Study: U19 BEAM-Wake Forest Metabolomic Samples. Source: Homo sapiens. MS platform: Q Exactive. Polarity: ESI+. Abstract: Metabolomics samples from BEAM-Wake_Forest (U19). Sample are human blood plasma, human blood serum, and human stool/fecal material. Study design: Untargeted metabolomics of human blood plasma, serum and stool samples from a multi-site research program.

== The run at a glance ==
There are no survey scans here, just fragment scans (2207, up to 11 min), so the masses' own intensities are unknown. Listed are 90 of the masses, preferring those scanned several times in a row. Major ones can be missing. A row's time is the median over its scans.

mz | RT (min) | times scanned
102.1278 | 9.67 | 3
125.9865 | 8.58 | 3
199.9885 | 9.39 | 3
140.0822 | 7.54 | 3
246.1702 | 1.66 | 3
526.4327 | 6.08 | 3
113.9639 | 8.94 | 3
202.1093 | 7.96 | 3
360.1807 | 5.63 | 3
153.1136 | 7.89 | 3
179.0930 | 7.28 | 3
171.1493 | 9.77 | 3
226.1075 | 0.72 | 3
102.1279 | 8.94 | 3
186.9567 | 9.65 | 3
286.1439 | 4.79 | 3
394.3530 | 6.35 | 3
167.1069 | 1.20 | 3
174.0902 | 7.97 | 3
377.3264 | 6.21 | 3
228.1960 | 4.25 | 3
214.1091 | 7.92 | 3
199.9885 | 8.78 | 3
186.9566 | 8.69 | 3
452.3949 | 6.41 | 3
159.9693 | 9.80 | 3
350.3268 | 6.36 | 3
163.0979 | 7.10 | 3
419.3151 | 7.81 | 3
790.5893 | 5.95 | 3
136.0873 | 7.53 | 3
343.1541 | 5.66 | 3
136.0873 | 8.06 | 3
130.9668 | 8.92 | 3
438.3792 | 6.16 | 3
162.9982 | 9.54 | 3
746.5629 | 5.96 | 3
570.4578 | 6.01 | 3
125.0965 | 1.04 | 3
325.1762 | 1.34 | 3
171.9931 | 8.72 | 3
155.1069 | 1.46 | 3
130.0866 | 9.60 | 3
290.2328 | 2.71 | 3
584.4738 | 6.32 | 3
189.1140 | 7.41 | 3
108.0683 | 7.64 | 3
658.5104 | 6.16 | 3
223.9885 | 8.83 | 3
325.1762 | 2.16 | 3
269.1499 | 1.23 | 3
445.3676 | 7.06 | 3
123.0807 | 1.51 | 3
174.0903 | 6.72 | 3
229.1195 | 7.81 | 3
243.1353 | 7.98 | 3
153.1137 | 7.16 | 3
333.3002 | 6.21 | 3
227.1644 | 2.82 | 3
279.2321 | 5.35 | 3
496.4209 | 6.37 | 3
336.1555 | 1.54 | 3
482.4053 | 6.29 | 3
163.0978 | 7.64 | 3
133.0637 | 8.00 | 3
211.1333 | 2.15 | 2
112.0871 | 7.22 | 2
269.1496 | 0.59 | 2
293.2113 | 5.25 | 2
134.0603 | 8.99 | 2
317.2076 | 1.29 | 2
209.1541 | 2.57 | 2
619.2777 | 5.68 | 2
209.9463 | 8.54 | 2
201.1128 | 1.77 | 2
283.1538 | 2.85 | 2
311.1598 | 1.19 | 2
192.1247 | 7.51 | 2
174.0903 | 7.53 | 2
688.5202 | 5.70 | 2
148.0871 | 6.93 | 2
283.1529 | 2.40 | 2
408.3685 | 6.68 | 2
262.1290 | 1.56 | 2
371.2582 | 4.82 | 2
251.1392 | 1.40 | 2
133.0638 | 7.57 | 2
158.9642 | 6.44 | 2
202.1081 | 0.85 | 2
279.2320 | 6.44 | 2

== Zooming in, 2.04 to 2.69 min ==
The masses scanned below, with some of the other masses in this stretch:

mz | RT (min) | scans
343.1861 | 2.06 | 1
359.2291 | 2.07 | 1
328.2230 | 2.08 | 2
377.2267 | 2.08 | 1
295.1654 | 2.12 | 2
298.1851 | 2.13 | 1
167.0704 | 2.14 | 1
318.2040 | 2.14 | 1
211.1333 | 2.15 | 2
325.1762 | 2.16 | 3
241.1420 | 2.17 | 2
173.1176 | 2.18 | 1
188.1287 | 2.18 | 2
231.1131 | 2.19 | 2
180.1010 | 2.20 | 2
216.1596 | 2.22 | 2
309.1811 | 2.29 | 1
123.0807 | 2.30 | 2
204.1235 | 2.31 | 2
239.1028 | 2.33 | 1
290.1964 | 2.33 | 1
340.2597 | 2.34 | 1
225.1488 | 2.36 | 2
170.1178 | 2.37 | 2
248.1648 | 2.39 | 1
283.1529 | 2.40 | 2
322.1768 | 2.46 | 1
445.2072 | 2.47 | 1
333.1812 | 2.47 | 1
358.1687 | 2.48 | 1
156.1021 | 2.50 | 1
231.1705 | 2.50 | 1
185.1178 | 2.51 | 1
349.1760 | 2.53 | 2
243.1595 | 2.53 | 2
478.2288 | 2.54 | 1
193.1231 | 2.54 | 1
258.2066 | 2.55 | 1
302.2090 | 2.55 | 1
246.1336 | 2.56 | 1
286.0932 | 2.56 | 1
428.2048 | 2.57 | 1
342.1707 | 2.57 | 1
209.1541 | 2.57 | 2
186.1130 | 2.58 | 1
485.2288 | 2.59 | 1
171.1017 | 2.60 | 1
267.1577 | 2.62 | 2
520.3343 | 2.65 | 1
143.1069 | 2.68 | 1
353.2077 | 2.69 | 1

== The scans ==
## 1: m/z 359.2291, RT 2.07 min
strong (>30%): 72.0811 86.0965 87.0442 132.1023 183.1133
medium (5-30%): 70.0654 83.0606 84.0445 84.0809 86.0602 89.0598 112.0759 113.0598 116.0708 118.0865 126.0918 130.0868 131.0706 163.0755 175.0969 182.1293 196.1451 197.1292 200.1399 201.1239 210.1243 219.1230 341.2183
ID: Ion C16H31N4O5+, likely [M+H]+ of C16H30N4O5; structure open. Confidence 0.99.
Assigned peaks:
341.2183 C16H29N4O4+ loss of H2O
219.1230 C10H19O5+
210.1243 C10H16N3O2+
201.1239 C9H17N2O3+
200.1399 C9H18N3O2+
197.1292 C10H17N2O2+
196.1451 C10H18N3O+
183.1133 C9H15N2O2+
182.1293 C9H16N3O+
175.0969 C8H15O4+
163.0755 C10H11O2+
132.1023 C6H14NO2+
131.0706 C6H11O3+
130.0868 C6H12NO2+
126.0918 C7H12NO+
118.0865 C5H12NO2+
116.0708 C5H10NO2+
113.0598 C6H9O2+
112.0759 C6H10NO+
89.0598 C4H9O2+
87.0442 C4H7O2+
86.0965 C5H12N+
86.0602 C4H8NO+
84.0809 C5H10N+
84.0445 C4H6NO+
83.0606 C4H7N2+
72.0811 C4H10N+
70.0654 C4H8N+

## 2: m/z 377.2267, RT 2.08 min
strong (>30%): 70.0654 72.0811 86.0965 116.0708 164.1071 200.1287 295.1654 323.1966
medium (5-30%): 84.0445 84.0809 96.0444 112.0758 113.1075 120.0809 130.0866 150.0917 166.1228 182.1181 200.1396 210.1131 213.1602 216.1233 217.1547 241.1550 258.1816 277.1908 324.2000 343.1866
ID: Ion C17H33N2O7+, likely [M+H]+ of C17H32N2O7; structure open. Confidence 0.84.
Assigned peaks:
343.1866 C16H27N2O6+
323.1966 C17H27N2O4+ loss of 3 H2O
295.1654 C15H23N2O4+
277.1908 C16H25N2O2+
241.1550 C12H21N2O3+
217.1547 C10H21N2O3+
216.1233 C10H18NO4+
213.1602 C11H21N2O2+
200.1287 C10H18NO3+
182.1181 C10H16NO2+
166.1228 C10H16NO+
164.1071 C10H14NO+
150.0917 C9H12NO+
130.0866 C6H12NO2+
120.0809 C8H10N+
116.0708 C5H10NO2+
113.1075 C6H13N2+
112.0758 C6H10NO+
96.0444 C5H6NO+
86.0965 C5H12N+
84.0809 C5H10N+
84.0445 C4H6NO+
72.0811 C4H10N+
70.0654 C4H8N+

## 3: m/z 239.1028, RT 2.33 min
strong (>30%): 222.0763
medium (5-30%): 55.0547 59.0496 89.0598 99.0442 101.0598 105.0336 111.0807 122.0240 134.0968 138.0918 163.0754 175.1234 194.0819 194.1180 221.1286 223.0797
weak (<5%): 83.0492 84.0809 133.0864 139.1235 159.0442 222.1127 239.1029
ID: Ion formula C11H15N2O4+; adduct and structure open. Confidence 0.97.
Assigned peaks:
239.1029 C11H15N2O4+ precursor
222.0763 C11H12NO4+ loss of NH3
194.0819 C10H12NO3+ loss of CH3NO
163.0754 C10H11O2+ loss of CH4N2O2
159.0442 C10H7O2+
139.1235 C8H15N2+ loss of C3O4
138.0918 C8H12NO+
134.0968 C9H12N+
122.0240 C6H4NO2+
111.0807 C7H11O+
105.0336 C7H5O+
101.0598 C5H9O2+
99.0442 C5H7O2+
89.0598 C4H9O2+
84.0809 C5H10N+
83.0492 C5H7O+
59.0496 C3H7O+
55.0547 C4H7+

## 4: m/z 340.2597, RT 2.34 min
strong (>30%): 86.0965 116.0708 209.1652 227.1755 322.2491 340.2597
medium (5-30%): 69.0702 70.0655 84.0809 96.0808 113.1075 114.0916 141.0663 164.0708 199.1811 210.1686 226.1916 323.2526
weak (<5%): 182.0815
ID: Best ion formula, uncertain: C18H34N3O3+. Confidence 0.87.
Assigned peaks:
340.2597 C18H34N3O3+ precursor
322.2491 C18H32N3O2+ loss of H2O
227.1755 C12H23N2O2+
226.1916 C12H24N3O+
209.1652 C12H21N2O+
199.1811 C11H23N2O+
182.0815 C9H12NO3+
164.0708 C9H10NO2+
141.0663 C6H9N2O2+
116.0708 C5H10NO2+
114.0916 C6H12NO+
113.1075 C6H13N2+
96.0808 C6H10N+
86.0965 C5H12N+
84.0809 C5H10N+
70.0655 C4H8N+
69.0702 C5H9+
Chance of each structure for C18H33N3O3 [M+H]+:
O=C1CCCCCNC(=O)CCCCCNC(=O)CCCCCN1: 0.38
not listed: 0.62

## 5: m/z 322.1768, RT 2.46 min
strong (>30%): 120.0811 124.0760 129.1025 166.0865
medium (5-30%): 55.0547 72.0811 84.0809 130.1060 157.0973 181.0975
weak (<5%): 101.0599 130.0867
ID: Ion C16H24N3O4+, likely [M+H]+ of C16H23N3O4; structure open. Confidence 0.99.
Assigned peaks:
181.0975 C9H13N2O2+
166.0865 C9H12NO2+
157.0973 C7H13N2O2+
130.0867 C6H12NO2+
129.1025 C6H13N2O+
124.0760 C7H10NO+
120.0811 C8H10N+
101.0599 C5H9O2+
84.0809 C5H10N+
72.0811 C4H10N+
55.0547 C4H7+

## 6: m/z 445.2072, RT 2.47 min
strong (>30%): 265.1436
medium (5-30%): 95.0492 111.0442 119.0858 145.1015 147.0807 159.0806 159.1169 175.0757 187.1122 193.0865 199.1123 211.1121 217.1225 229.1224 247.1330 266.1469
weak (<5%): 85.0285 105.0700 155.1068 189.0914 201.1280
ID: [M+H]+ of C21H32O10; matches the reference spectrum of CC(C=CC1(O)C2(C)COC1(C)CC(OC1OC(CO)C(O)C(O)C1O)C2)=CC(=O)O. Isomers are not excluded. Compound class: Prenol lipids.
Assigned peaks:
265.1436 C15H21O4+
247.1330 C15H19O3+
229.1224 C15H17O2+
217.1225 C14H17O2+
211.1121 C15H15O+
201.1280 C14H17O+
199.1123 C14H15O+
193.0865 C11H13O3+
189.0914 C12H13O2+
187.1122 C13H15O+
175.0757 C11H11O2+
159.1169 C12H15+
159.0806 C11H11O+
147.0807 C10H11O+
145.1015 C11H13+
119.0858 C9H11+
111.0442 C6H7O2+
105.0700 C8H9+
95.0492 C6H7O+
85.0285 C4H5O2+

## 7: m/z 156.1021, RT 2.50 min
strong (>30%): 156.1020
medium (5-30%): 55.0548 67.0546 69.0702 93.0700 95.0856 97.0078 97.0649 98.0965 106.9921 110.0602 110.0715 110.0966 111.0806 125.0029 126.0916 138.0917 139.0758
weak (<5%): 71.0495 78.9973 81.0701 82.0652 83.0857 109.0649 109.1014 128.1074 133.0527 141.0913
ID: Ion formula C8H14NO2+; adduct and structure open. Confidence 1.00.
Assigned peaks:
156.1020 C8H14NO2+ precursor
139.0758 C8H11O2+ loss of NH3
138.0917 C8H12NO+ loss of H2O
128.1074 C7H14NO+ loss of CO
126.0916 C7H12NO+ loss of CH2O
111.0806 C7H11O+ loss of CH3NO
110.0966 C7H12N+ loss of CH2O2
110.0602 C6H8NO+ loss of C2H6O
109.0649 C7H9O+ loss of CH5NO
98.0965 C6H12N+ loss of C2H2O2
97.0649 C6H9O+ loss of C2H5NO
95.0856 C7H11+ loss of CH3NO2
93.0700 C7H9+ loss of CH5NO2
83.0857 C6H11+ loss of C2H3NO2
82.0652 C5H8N+ loss of C3H6O2
81.0701 C6H9+ loss of C2H5NO2
71.0495 C4H7O+ loss of C4H7NO
69.0702 C5H9+ loss of C3H5NO2
67.0546 C5H7+ loss of C3H7NO2
55.0548 C4H7+

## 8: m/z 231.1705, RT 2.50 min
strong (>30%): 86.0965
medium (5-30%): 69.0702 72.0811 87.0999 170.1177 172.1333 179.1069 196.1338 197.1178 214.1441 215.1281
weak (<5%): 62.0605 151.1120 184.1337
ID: Ion C11H23N2O3+, likely [M+H]+ of C11H22N2O3; structure open. Confidence 0.93. Class: Carboxylic acids and derivatives.
Assigned peaks:
214.1441 C11H20NO3+ loss of NH3
196.1338 C11H18NO2+ loss of H2O + NH3
184.1337 C10H18NO2+ loss of CH5NO
172.1333 C9H18NO2+ loss of C2H5NO
170.1177 C9H16NO2+ loss of C2H7NO
151.1120 C10H15O+
86.0965 C5H12N+
72.0811 C4H10N+
69.0702 C5H9+
62.0605 C2H8NO+

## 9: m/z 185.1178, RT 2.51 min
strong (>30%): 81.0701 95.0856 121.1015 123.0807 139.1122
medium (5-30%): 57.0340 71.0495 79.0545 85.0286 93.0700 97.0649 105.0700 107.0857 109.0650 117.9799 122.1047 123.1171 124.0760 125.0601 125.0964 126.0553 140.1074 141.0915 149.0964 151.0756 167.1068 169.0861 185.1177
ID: Ion C10H17O3+, likely [M+H]+ of C10H16O3; structure open. Confidence 0.88.
Assigned peaks:
185.1177 C10H17O3+ precursor
169.0861 C9H13O3+ loss of CH4
167.1068 C10H15O2+ loss of H2O
151.0756 C9H11O2+
149.0964 C10H13O+ loss of 2 H2O
141.0915 C8H13O2+ loss of C2H4O
139.1122 C9H15O+ loss of CH2O2
125.0964 C8H13O+ loss of C2H4O2
125.0601 C7H9O2+ loss of C3H8O
123.1171 C9H15+ loss of CH2O3
123.0807 C8H11O+ loss of C2H6O2
121.1015 C9H13+ loss of CH2O2 + H2O
109.0650 C7H9O+ loss of C3H8O2
107.0857 C8H11+ loss of C2H6O3
105.0700 C8H9+
97.0649 C6H9O+ loss of C4H8O2
95.0856 C7H11+ loss of C3H6O3
93.0700 C7H9+ loss of C3H8O3
85.0286 C4H5O2+
81.0701 C6H9+
79.0545 C6H7+
71.0495 C4H7O+
57.0340 C3H5O+

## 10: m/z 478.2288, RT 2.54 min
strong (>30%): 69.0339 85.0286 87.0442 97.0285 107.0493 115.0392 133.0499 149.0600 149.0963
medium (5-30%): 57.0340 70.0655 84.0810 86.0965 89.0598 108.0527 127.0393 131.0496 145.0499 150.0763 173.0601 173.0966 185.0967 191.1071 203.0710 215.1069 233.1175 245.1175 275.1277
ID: Ion formula C21H36NO11+; adduct and structure open. Confidence 1.00. Class: Fatty Acyls.
Assigned peaks:
245.1175 C15H17O3+
233.1175 C14H17O3+
215.1069 C14H15O2+
203.0710 C12H11O3+
191.1071 C12H15O2+
185.0967 C13H13O+
173.0966 C12H13O+
173.0601 C11H9O2+
150.0763 C5H12NO4+
149.0963 C10H13O+
149.0600 C9H9O2+
145.0499 C6H9O4+
133.0499 C5H9O4+
131.0496 C9H7O+
127.0393 C6H7O3+
115.0392 C5H7O3+
107.0493 C7H7O+
97.0285 C5H5O2+
89.0598 C4H9O2+
87.0442 C4H7O2+
85.0286 C4H5O2+
69.0339 C4H5O+
57.0340 C3H5O+

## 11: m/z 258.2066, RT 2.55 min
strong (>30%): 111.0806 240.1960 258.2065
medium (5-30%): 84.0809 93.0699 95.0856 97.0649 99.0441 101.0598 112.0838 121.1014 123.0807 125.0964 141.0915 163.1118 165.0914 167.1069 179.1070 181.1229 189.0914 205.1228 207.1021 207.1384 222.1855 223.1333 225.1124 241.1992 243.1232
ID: Ion C14H28NO3+, likely [M+H]+ of C14H27NO3; structure open. Confidence 0.90.
Assigned peaks:
258.2065 C14H28NO3+ precursor
240.1960 C14H26NO2+ loss of H2O
222.1855 C14H24NO+ loss of 2 H2O
181.1229 C11H17O2+
163.1118 C11H15O+
141.0915 C8H13O2+
125.0964 C8H13O+
123.0807 C8H11O+
121.1014 C9H13+
111.0806 C7H11O+
101.0598 C5H9O2+
99.0441 C5H7O2+
97.0649 C6H9O+
95.0856 C7H11+
93.0699 C7H9+
84.0809 C5H10N+
Chance of each structure for C14H27NO3 [M+H]+:
CC1NC(CCCCCCCC(=O)O)CCC1O: 0.12
not listed: 0.88

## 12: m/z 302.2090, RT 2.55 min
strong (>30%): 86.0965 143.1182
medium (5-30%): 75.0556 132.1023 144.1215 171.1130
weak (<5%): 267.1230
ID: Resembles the [M+H]+ spectrum of ValylIsoleucine (CCC(C)C(NC(=O)C(N)C(C)C)C(=O)O, m/z 231.1703); the precursor differs by +C3H5NO. Ion C14H28N3O4+, neutral C14H27N3O4. The scaffold is a hypothesis.
Assigned peaks:
143.1182 C7H15N2O+
132.1023 C6H14NO2+
86.0965 C5H12N+

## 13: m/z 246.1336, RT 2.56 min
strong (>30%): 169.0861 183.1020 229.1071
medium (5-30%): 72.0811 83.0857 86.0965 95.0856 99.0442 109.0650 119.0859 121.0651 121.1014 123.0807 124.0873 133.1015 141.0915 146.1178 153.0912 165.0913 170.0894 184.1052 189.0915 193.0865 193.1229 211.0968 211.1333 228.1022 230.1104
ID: Ion C11H20NO5+, likely [M+NH4]+ of C11H16O5; structure open. Confidence 0.96.
Assigned peaks:
229.1071 C11H17O5+ loss of NH3
211.0968 C11H15O4+ loss of H2O + NH3
193.0865 C11H13O3+ loss of 2 H2O + NH3
183.1020 C10H15O3+ loss of CH5NO2
169.0861 C9H13O3+ loss of C2H7NO2
165.0913 C10H13O2+
153.0912 C9H13O2+ loss of C2H7NO3
141.0915 C8H13O2+
133.1015 C10H13+
123.0807 C8H11O+
121.1014 C9H13+
121.0651 C8H9O+
119.0859 C9H11+
109.0650 C7H9O+
99.0442 C5H7O2+
95.0856 C7H11+
83.0857 C6H11+

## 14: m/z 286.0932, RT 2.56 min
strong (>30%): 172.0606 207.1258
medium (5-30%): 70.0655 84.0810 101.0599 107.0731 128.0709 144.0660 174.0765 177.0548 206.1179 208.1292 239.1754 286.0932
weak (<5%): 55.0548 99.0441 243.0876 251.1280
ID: Low-mass fragments fit 174.0765 C7H12NO4+, 172.0606 C7H10NO4+, 144.0660 C6H10NO3+, 128.0709 C6H10NO2+, 101.0599 C5H9O2+, 84.0810 C5H10N+, 70.0655 C4H8N+.

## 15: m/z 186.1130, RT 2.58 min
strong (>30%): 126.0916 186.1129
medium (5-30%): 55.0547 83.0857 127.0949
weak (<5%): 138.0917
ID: Ion formula C9H16NO3+; adduct and structure open. Confidence 0.99.
Assigned peaks:
186.1129 C9H16NO3+ precursor
138.0917 C8H12NO+ loss of CH4O2
126.0916 C7H12NO+ loss of C2H4O2
83.0857 C6H11+
55.0547 C4H7+

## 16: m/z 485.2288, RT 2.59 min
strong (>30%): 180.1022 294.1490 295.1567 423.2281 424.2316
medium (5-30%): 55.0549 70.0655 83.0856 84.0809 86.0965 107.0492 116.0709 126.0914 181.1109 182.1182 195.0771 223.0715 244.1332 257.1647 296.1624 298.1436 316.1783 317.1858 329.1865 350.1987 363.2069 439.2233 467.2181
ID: The ion is best explained as C26H33N2O7+.
Assigned peaks:
467.2181 C26H31N2O6+ loss of H2O
439.2233 C25H31N2O5+ loss of CH2O2
423.2281 C25H31N2O4+ loss of CH2O3
363.2069 C23H27N2O2+
329.1865 C19H25N2O3+
317.1858 C18H25N2O3+
316.1783 C18H24N2O3+•
298.1436 C18H20NO3+
295.1567 C19H21NO2+•
294.1490 C19H20NO2+
257.1647 C16H21N2O+
244.1332 C15H18NO2+
223.0715 C10H11N2O4+
195.0771 C9H11N2O3+
182.1182 C10H16NO2+
180.1022 C10H14NO2+
126.0914 C7H12NO+
116.0709 C5H10NO2+
107.0492 C7H7O+
86.0965 C5H12N+
84.0809 C5H10N+
83.0856 C6H11+
70.0655 C4H8N+
55.0549 C4H7+

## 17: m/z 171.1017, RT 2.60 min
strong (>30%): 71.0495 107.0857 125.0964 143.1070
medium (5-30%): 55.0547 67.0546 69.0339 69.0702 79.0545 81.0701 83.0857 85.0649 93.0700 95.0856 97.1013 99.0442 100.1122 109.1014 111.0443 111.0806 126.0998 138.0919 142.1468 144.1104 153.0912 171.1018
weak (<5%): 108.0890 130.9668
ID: Ion formula C9H15O3+; adduct and structure open. Confidence 1.00.
Assigned peaks:
171.1018 C9H15O3+ precursor
153.0912 C9H13O2+ loss of H2O
143.1070 C8H15O2+ loss of CO
125.0964 C8H13O+ loss of CH2O2
111.0806 C7H11O+ loss of C2H4O2
111.0443 C6H7O2+ loss of C3H8O
109.1014 C8H13+ loss of CH2O3
107.0857 C8H11+ loss of CH2O2 + H2O
99.0442 C5H7O2+ loss of C4H8O
97.1013 C7H13+ loss of C2H2O3
95.0856 C7H11+ loss of C2H4O3
93.0700 C7H9+ loss of C2H6O3
85.0649 C5H9O+ loss of C4H6O2
83.0857 C6H11+ loss of C3H4O3
81.0701 C6H9+ loss of C3H6O3
79.0545 C6H7+ loss of C3H8O3
71.0495 C4H7O+
69.0702 C5H9+
69.0339 C4H5O+
67.0546 C5H7+
55.0547 C4H7+

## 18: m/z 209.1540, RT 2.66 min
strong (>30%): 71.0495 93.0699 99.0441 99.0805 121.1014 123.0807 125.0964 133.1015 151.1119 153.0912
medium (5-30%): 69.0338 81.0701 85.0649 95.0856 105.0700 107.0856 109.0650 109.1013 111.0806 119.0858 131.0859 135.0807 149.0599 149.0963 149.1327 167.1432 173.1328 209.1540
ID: Ion formula C13H21O2+; adduct and structure open. Confidence 1.00.
Assigned peaks:
209.1540 C13H21O2+ precursor
173.1328 C13H17+ loss of 2 H2O
167.1432 C11H19O+ loss of C2H2O
153.0912 C9H13O2+ loss of C4H8
151.1119 C10H15O+ loss of C3H6O
149.1327 C11H17+ loss of C2H4O2
149.0963 C10H13O+ loss of C3H8O
135.0807 C9H11O+ loss of C4H10O
133.1015 C10H13+ loss of C3H8O2
131.0859 C10H11+
125.0964 C8H13O+ loss of C5H8O
123.0807 C8H11O+ loss of C5H10O
121.1014 C9H13+ loss of C4H8O2
119.0858 C9H11+ loss of C4H10O2
111.0806 C7H11O+ loss of C6H10O
109.1013 C8H13+
109.0650 C7H9O+
107.0856 C8H11+
105.0700 C8H9+
99.0805 C6H11O+
99.0441 C5H7O2+
95.0856 C7H11+
93.0699 C7H9+
85.0649 C5H9O+
81.0701 C6H9+
71.0495 C4H7O+
69.0338 C4H5O+

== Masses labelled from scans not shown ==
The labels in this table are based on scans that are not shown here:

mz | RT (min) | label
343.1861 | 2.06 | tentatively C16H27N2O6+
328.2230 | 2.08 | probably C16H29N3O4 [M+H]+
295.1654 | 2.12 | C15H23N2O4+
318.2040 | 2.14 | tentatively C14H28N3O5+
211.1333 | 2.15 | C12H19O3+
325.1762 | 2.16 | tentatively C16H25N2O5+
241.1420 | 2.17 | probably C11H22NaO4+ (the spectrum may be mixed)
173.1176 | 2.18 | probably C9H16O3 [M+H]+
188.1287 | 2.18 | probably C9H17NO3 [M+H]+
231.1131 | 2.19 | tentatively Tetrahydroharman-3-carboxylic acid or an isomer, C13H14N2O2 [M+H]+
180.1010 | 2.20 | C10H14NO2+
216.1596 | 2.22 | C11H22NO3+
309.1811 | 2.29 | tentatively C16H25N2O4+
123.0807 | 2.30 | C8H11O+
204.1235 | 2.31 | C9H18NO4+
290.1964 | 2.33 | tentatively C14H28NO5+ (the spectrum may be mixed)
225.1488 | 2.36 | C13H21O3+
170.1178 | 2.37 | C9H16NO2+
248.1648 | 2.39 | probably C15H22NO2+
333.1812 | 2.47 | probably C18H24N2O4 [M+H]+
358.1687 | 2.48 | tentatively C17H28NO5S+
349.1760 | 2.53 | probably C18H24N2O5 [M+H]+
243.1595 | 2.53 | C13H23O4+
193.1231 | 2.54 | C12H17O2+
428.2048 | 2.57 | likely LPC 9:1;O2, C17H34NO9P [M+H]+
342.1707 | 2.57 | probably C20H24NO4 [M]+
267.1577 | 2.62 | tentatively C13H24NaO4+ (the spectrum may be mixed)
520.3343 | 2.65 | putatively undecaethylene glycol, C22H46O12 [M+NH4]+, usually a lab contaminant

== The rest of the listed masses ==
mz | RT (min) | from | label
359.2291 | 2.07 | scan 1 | probably C16H30N4O5 [M+H]+
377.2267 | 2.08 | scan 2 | probably C17H32N2O7 [M+H]+
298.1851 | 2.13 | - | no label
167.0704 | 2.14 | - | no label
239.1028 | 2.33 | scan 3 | C11H15N2O4+
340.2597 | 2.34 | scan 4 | tentatively C18H34N3O3+
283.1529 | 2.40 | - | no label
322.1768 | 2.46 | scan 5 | probably C16H23N3O4 [M+H]+
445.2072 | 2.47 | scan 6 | putatively CC(C=CC1(O)C2(C)COC1(C)CC(OC1OC(CO)C(O)C(O)C1O)C2)=CC(=O)O or an isomer, C21H32O10 [M+H]+
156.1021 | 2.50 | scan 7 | C8H14NO2+
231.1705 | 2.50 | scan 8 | probably C11H22N2O3 [M+H]+
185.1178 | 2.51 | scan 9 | probably C10H16O3 [M+H]+
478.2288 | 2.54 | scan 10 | C21H36NO11+
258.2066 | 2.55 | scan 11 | probably C14H27NO3 [M+H]+
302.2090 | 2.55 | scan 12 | probably C14H27N3O4 [M+H]+
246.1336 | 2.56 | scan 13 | probably C11H16O5 [M+NH4]+
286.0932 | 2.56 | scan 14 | no label
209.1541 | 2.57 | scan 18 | C13H21O2+
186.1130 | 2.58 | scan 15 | C9H16NO3+
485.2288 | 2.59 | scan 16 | C26H33N2O7+
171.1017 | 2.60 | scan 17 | C9H15O3+
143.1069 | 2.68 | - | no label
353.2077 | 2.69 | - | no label